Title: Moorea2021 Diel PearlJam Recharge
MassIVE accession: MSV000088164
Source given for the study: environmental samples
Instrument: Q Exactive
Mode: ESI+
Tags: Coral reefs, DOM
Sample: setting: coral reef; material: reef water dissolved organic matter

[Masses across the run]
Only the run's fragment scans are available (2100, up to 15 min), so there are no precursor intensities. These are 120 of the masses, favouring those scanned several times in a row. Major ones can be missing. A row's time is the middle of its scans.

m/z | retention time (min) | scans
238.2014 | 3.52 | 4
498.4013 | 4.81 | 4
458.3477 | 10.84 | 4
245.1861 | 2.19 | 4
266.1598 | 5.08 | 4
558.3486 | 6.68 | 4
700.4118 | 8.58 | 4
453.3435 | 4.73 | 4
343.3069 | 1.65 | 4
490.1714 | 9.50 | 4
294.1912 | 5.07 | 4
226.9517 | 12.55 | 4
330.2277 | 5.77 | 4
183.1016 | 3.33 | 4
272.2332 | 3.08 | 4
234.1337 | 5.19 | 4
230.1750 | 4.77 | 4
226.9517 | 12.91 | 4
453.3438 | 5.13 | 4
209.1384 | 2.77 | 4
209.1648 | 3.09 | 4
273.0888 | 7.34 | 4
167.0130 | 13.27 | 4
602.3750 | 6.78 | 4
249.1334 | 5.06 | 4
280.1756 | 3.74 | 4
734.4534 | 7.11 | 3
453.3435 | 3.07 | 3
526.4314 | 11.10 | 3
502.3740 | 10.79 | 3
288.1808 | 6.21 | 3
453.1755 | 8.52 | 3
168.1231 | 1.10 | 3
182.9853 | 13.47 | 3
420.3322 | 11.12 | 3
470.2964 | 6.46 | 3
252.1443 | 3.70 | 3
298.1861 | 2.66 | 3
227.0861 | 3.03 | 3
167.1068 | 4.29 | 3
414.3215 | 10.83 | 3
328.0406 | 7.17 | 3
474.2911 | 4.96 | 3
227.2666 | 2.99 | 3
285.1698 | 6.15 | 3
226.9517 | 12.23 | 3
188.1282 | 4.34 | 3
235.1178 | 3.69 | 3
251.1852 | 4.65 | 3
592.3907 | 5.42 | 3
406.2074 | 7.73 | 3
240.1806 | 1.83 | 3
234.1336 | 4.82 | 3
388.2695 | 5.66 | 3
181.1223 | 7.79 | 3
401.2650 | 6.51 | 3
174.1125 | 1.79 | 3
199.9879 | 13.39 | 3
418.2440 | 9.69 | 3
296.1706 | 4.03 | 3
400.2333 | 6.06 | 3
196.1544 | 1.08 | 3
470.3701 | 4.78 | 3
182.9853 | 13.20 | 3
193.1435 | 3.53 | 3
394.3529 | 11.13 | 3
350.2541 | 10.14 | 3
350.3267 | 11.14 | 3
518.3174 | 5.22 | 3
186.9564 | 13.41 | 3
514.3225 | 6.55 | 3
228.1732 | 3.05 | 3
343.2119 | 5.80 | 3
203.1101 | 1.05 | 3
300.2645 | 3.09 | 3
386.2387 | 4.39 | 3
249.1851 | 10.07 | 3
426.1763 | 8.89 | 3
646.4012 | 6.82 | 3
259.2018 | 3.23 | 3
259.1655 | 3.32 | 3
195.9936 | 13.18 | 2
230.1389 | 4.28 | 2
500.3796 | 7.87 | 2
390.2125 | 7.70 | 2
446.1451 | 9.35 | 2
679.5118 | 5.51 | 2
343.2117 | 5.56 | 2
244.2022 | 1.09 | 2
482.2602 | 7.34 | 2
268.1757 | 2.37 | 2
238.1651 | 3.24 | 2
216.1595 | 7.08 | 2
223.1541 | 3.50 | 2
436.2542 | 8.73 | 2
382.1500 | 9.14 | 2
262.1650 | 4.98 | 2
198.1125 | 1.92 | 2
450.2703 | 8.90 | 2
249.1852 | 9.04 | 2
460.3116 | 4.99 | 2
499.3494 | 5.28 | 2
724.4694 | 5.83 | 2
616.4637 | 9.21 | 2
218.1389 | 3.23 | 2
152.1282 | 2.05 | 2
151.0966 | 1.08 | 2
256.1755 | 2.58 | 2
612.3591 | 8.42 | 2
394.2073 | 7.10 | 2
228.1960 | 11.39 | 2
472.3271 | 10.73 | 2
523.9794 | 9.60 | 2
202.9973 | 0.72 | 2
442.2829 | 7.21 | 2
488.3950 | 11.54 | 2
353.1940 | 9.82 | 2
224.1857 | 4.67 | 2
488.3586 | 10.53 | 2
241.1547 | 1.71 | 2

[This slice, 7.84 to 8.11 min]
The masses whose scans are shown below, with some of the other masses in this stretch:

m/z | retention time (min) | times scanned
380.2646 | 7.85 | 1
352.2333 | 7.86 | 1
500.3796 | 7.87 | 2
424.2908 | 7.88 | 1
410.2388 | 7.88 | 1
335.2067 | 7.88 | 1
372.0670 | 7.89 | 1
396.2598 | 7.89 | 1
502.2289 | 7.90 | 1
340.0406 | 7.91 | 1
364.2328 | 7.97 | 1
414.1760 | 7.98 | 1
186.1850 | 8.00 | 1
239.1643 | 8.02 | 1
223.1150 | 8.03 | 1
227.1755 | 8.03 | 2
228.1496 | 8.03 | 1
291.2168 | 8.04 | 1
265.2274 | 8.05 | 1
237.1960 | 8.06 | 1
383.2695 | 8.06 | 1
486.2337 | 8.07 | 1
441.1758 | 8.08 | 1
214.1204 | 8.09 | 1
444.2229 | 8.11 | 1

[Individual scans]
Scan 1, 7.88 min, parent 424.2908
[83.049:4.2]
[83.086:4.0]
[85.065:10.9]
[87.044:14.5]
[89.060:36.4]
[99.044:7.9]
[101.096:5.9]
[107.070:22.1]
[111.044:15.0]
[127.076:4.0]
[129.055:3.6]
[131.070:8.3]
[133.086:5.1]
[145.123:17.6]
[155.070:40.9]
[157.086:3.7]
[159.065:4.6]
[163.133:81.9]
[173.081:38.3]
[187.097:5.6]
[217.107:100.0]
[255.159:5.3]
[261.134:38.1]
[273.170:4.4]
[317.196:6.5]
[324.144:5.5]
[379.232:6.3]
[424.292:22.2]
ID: [M+NH4]+ of C20H38O8; a weak lead is CCCCOCCOCCOC(=O)CCCCC(=O)OCCOCCOCC or something close to it.
Peaks: 424.292 = precursor; 379.232 = C18H35O8+ loss of C2H7N; 217.107 = C10H17O5+; 187.097 = C9H15O4+; 173.081 = C8H13O4+; 163.133 = C8H19O3+; 159.065 = C7H11O4+; 155.070 = C8H11O3+; 145.123 = C8H17O2+; 133.086 = C6H13O3+; 131.070 = C6H11O3+; 111.044 = C6H7O2+; 107.070 = C4H11O3+; 101.096 = C6H13O+; 99.044 = C5H7O2+; 89.060 = C4H9O2+; 87.044 = C4H7O2+; 85.065 = C5H9O+; 83.049 = C5H7O+

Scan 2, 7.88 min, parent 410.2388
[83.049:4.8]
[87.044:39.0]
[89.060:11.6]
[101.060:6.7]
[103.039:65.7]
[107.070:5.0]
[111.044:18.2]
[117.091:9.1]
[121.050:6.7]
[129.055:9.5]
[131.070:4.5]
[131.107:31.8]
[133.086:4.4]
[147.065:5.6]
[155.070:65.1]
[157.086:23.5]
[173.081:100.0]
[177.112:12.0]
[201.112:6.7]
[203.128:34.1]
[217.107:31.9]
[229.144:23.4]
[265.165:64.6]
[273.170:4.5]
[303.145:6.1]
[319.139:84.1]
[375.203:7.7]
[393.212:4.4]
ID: Ion C18H36NO9+, likely [M+NH4]+ of C18H32O9; structure open. Class: Carboxylic acids and derivatives.
Peaks: 393.212 = C18H33O9+ loss of NH3; 375.203 = C18H31O8+ loss of H2O + NH3; 273.170 = C14H25O5+ loss of C4H11NO4; 265.165 = C12H25O6+ loss of C6H11NO3; 229.144 = C12H21O4+ loss of C6H15NO5; 217.107 = C10H17O5+ loss of C8H19NO4; 203.128 = C10H19O4+; 201.112 = C10H17O4+; 177.112 = C8H17O4+; 173.081 = C8H13O4+; 157.086 = C8H13O3+; 155.070 = C8H11O3+; 147.065 = C6H11O4+; 133.086 = C6H13O3+; 131.107 = C7H15O2+; 131.070 = C6H11O3+; 129.055 = C6H9O3+; 121.050 = C4H9O4+; 117.091 = C6H13O2+; 111.044 = C6H7O2+; 107.070 = C4H11O3+; 103.039 = C4H7O3+; 101.060 = C5H9O2+; 89.060 = C4H9O2+; 87.044 = C4H7O2+; 83.049 = C5H7O+

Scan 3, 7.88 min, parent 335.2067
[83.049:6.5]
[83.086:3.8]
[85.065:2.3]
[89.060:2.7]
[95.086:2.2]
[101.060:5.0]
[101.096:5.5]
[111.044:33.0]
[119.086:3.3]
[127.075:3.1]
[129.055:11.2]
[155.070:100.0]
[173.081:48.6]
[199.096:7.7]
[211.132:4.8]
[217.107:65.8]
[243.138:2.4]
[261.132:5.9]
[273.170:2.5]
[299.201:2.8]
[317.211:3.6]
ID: Ion C16H31O7+, likely [M+H]+ of C16H30O7; structure open. Class: Fatty Acyls.
Peaks: 261.132 = C12H21O6+ loss of C4H10O; 217.107 = C10H17O5+ loss of C6H14O2; 173.081 = C8H13O4+ loss of C8H18O3; 155.070 = C8H11O3+; 129.055 = C6H9O3+; 111.044 = C6H7O2+; 101.096 = C6H13O+; 101.060 = C5H9O2+; 83.049 = C5H7O+

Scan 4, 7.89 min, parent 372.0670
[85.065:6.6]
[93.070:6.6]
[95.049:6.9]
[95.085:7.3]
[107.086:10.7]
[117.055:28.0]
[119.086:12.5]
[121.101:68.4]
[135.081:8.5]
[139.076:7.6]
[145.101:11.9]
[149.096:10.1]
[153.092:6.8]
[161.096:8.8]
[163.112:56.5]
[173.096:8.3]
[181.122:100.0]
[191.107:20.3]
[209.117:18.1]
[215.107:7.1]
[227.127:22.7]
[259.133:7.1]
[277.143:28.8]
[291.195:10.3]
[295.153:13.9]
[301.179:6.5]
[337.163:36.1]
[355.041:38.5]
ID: Mass differences fit NH3 to 355.041. Small ions: 163.112 C11H15O+, 153.092 C9H13O2+, 145.101 C11H13+, 135.081 C9H11O+, 121.101 C9H13+, 119.086 C9H11+, 117.055 C5H9O3+, 107.086 C8H11+, 95.085 C7H11+, 93.070 C7H9+, 85.065 C5H9O+. Formula candidates: C15H19NO6PS+, score 0.22; C16H19ClNO5S+, score 0.14. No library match.

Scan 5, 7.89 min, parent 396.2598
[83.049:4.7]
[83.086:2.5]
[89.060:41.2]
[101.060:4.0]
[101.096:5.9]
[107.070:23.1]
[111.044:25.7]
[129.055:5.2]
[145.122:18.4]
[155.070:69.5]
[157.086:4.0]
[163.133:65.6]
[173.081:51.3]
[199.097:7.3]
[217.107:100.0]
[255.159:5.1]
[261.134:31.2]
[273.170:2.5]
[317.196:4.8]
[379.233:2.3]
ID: Ion C18H38NO8+, likely [M+NH4]+ of C18H34O8; structure open.
Possible structures for C18H34O8 [M+NH4]+ (probability): CCCCOCCOCCOC(=O)CCCCC(=O)OCCOCCO (in silico) (19%); not listed (81%)
Peaks: 317.196 = C16H29O6+; 217.107 = C10H17O5+; 199.097 = C10H15O4+; 173.081 = C8H13O4+; 163.133 = C8H19O3+; 157.086 = C8H13O3+; 155.070 = C8H11O3+; 145.122 = C8H17O2+; 129.055 = C6H9O3+; 111.044 = C6H7O2+; 107.070 = C4H11O3+; 101.096 = C6H13O+; 101.060 = C5H9O2+; 89.060 = C4H9O2+; 83.049 = C5H7O+

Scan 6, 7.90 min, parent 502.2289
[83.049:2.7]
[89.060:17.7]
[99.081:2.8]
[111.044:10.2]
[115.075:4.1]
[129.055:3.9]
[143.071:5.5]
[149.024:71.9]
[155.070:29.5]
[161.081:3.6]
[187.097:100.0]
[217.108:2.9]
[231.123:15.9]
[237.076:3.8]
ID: Ion C23H36NO11+, likely [M+NH4]+ of C23H32O11; structure open.
Peaks: 231.123 = C11H19O5+; 187.097 = C9H15O4+; 155.070 = C8H11O3+; 149.024 = C8H5O3+; 143.071 = C7H11O3+; 115.075 = C6H11O2+; 111.044 = C6H7O2+; 89.060 = C4H9O2+

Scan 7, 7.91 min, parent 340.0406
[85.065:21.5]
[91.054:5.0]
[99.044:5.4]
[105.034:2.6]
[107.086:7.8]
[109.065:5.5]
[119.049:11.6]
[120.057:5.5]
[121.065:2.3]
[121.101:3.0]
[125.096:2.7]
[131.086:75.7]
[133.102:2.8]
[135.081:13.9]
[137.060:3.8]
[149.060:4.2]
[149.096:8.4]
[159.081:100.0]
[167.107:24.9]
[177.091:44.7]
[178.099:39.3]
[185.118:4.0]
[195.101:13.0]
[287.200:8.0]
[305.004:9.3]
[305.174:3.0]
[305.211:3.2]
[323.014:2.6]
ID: Small ions: 135.081 C9H11O+, 131.086 C10H11+, 109.065 C7H9O+, 107.086 C8H11+, 99.044 C5H7O2+, 91.054 C7H7+, 85.065 C5H9O+. Formula candidates: C15H15ClNO4S+, score 0.31. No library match.

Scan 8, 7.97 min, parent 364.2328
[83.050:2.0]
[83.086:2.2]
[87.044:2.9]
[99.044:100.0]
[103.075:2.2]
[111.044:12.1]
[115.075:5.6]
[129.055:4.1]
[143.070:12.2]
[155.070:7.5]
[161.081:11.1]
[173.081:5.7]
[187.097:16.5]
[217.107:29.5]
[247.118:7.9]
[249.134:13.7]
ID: Formula C17H30O7 ([M+NH4]+), rings plus double bonds: 3. No structure assigned.
Peaks: 249.134 = C11H21O6+ loss of C6H13NO; 247.118 = C11H19O6+ loss of C6H15NO; 217.107 = C10H17O5+ loss of C7H17NO2; 187.097 = C9H15O4+ loss of C8H19NO3; 173.081 = C8H13O4+ loss of C9H21NO3; 161.081 = C7H13O4+; 155.070 = C8H11O3+; 143.070 = C7H11O3+; 129.055 = C6H9O3+; 115.075 = C6H11O2+; 111.044 = C6H7O2+; 99.044 = C5H7O2+

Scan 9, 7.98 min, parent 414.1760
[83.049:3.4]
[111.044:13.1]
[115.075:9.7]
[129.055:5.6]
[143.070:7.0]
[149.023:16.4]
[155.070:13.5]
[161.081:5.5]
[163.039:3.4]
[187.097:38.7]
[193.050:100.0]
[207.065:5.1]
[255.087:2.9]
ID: Ion C19H28NO9+, likely [M+NH4]+ of C19H24O9; structure open.
Peaks: 207.065 = C11H11O4+; 193.050 = C10H9O4+; 187.097 = C9H15O4+; 161.081 = C7H13O4+; 155.070 = C8H11O3+; 149.023 = C8H5O3+; 143.070 = C7H11O3+; 129.055 = C6H9O3+; 115.075 = C6H11O2+; 111.044 = C6H7O2+

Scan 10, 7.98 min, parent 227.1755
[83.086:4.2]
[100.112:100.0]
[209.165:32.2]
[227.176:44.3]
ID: Ion formula C12H23N2O2+; adduct and structure open.
Peaks: 227.176 = precursor; 209.165 = C12H21N2O+ loss of H2O; 100.112 = C6H14N+ loss of C6H9NO2; 83.086 = C6H11+ loss of C6H12N2O2

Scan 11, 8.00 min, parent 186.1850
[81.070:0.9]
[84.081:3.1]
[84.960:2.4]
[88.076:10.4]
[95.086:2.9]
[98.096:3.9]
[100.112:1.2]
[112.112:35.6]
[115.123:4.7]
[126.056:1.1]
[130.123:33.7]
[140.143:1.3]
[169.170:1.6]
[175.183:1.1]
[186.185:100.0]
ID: Ion C11H24NO+, likely [M+H]+ of C11H23NO; structure open.
Peaks: 186.185 = precursor; 130.123 = C7H16NO+ loss of C4H8; 112.112 = C7H14N+ loss of C4H10O; 98.096 = C6H12N+ loss of C5H12O; 95.086 = C7H11+; 88.076 = C4H10NO+ loss of C7H14; 84.081 = C5H10N+ loss of C6H14O

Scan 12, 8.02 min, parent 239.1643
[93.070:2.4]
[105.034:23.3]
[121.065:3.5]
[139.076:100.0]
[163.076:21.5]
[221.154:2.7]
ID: Ion C14H23O3+, likely [M+H]+ of C14H22O3; structure open.
Peaks: 139.076 = C8H11O2+ loss of C6H12O; 105.034 = C7H5O+

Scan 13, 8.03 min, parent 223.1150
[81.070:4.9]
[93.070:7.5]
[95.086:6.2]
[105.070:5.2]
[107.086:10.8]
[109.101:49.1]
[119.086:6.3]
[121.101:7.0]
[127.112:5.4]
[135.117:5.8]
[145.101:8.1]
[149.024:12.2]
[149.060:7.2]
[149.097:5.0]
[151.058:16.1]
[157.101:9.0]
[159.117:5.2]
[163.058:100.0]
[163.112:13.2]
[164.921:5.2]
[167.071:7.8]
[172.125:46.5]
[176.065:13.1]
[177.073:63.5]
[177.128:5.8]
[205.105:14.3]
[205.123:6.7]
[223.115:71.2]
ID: Ion formula C13H19OS+; adduct and structure open.
Peaks: 223.115 = precursor; 205.105 = C13H17S+ loss of H2O; 177.128 = C12H17O+ loss of CH2S; 177.073 = C11H13S+ loss of C2H6O; 176.065 = C11H12S+•; 172.125 = C13H16+•; 163.112 = C11H15O+ loss of C2H4S; 163.058 = C10H11S+ loss of C3H8O; 159.117 = C12H15+ loss of CH4OS; 157.101 = C12H13+; 151.058 = C9H11S+ loss of C4H8O; 149.097 = C10H13O+ loss of C3H6S; 145.101 = C11H13+ loss of C2H6OS; 135.117 = C10H15+ loss of C3H4OS; 127.112 = C8H15O+ loss of C5H4S; 121.101 = C9H13+ loss of C4H6OS; 119.086 = C9H11+ loss of C4H8OS; 109.101 = C8H13+ loss of C5H6OS; 107.086 = C8H11+ loss of C5H8OS; 105.070 = C8H9+ loss of C5H10OS; 95.086 = C7H11+ loss of C6H8OS; 93.070 = C7H9+ loss of C6H10OS; 81.070 = C6H9+ loss of C7H10OS

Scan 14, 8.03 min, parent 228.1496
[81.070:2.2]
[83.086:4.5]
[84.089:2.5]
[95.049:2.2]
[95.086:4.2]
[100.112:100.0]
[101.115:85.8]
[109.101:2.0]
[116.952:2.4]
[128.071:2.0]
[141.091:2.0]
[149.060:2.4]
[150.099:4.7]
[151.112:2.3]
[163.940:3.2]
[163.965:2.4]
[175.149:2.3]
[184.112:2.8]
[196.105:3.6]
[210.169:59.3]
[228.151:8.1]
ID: Best ion formula, uncertain: C14H18N3+. A better scan would help confirm this.

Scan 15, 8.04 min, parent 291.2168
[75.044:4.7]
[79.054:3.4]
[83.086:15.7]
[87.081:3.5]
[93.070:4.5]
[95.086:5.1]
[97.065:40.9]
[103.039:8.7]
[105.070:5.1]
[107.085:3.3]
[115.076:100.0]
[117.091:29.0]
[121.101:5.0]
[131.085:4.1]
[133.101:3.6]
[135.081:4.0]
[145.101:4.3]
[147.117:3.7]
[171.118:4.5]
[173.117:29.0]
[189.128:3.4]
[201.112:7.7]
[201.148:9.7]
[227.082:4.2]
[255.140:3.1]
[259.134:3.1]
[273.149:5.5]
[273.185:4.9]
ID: Best ion formula, uncertain: C15H31O5+.
Peaks: 201.148 = C11H21O3+ loss of C4H10O2; 173.117 = C9H17O3+ loss of C6H14O2; 145.101 = C11H13+; 135.081 = C9H11O+; 131.085 = C10H11+; 121.101 = C9H13+; 117.091 = C6H13O2+ loss of C9H18O3; 115.076 = C6H11O2+ loss of C9H20O3; 105.070 = C8H9+; 103.039 = C4H7O3+ loss of C11H24O2; 97.065 = C6H9O+; 95.086 = C7H11+; 93.070 = C7H9+; 83.086 = C6H11+; 75.044 = C3H7O2+

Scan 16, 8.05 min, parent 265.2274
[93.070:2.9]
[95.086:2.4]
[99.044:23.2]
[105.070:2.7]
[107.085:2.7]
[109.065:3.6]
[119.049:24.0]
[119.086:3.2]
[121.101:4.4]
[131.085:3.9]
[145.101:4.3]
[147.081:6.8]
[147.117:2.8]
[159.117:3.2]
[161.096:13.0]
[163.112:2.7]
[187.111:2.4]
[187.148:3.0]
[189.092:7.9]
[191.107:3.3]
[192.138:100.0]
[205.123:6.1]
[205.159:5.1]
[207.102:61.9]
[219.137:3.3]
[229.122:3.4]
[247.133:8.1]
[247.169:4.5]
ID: Best ion formula, uncertain: C16H29N2O+. The call may need more than this one scan.
Peaks: 205.159 = C14H21O+ loss of C2H8N2; 192.138 = C12H18NO+ loss of C4H11N; 145.101 = C11H13+; 121.101 = C9H13+ loss of C7H16N2O; 119.049 = C8H7O+

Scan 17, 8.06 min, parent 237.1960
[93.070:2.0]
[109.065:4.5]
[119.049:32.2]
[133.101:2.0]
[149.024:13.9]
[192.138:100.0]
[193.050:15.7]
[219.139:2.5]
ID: Mass differences fit C2H7N to 192.138. Formula candidates: C14H25N2O+, score 0.18. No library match.

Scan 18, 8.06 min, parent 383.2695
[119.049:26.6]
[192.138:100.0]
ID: Ion formula C24H35N2O2+; adduct and structure open.
Peaks: 192.138 = C12H18NO+ loss of C12H17NO; 119.049 = C8H7O+

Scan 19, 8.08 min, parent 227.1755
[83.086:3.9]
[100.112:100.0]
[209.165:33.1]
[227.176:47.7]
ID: Ion formula C12H23N2O2+; adduct and structure open.
Peaks: 227.176 = precursor; 209.165 = C12H21N2O+ loss of H2O; 100.112 = C6H14N+ loss of C6H9NO2

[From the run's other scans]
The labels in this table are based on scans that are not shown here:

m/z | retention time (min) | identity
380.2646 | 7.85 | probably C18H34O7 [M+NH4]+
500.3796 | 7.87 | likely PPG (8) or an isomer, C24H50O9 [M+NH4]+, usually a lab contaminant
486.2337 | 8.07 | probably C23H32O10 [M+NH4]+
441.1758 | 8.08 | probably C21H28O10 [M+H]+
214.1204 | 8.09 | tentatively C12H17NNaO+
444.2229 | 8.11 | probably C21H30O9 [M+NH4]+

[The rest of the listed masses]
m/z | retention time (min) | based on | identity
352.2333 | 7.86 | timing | probably [M+NH4]+ of the molecule that gives 335.2067 (C16H30O7)
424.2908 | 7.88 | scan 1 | tentatively CCCCOCCOCCOC(=O)CCCCC(=O)OCCOCCOCC or an isomer, C20H38O8 [M+NH4]+, usually a lab contaminant
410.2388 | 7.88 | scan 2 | probably C18H32O9 [M+NH4]+
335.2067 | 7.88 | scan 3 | probably C16H30O7 [M+H]+
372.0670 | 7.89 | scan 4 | unknown
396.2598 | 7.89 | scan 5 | probably C18H34O8 [M+NH4]+
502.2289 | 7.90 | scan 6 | probably C23H32O11 [M+NH4]+
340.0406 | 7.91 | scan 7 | unknown
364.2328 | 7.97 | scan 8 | probably C17H30O7 [M+NH4]+
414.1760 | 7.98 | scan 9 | probably C19H24O9 [M+NH4]+
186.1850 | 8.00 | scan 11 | probably C11H23NO [M+H]+
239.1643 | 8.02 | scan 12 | probably C14H22O3 [M+H]+
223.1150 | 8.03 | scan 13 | C13H19OS+
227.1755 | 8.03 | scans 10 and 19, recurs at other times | C12H23N2O2+ (perhaps background, or a peak's tail)
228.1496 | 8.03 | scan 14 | tentatively C14H18N3+
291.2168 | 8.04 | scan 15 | tentatively C15H31O5+
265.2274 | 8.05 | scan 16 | tentatively C16H29N2O+
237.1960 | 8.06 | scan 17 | unknown
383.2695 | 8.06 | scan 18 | C24H35N2O2+

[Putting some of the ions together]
- At 7.88 min, 2 masses probably come from one molecule, C16H30O7: 335.2067 [M+H]+ and 352.2333 [M+NH4]+.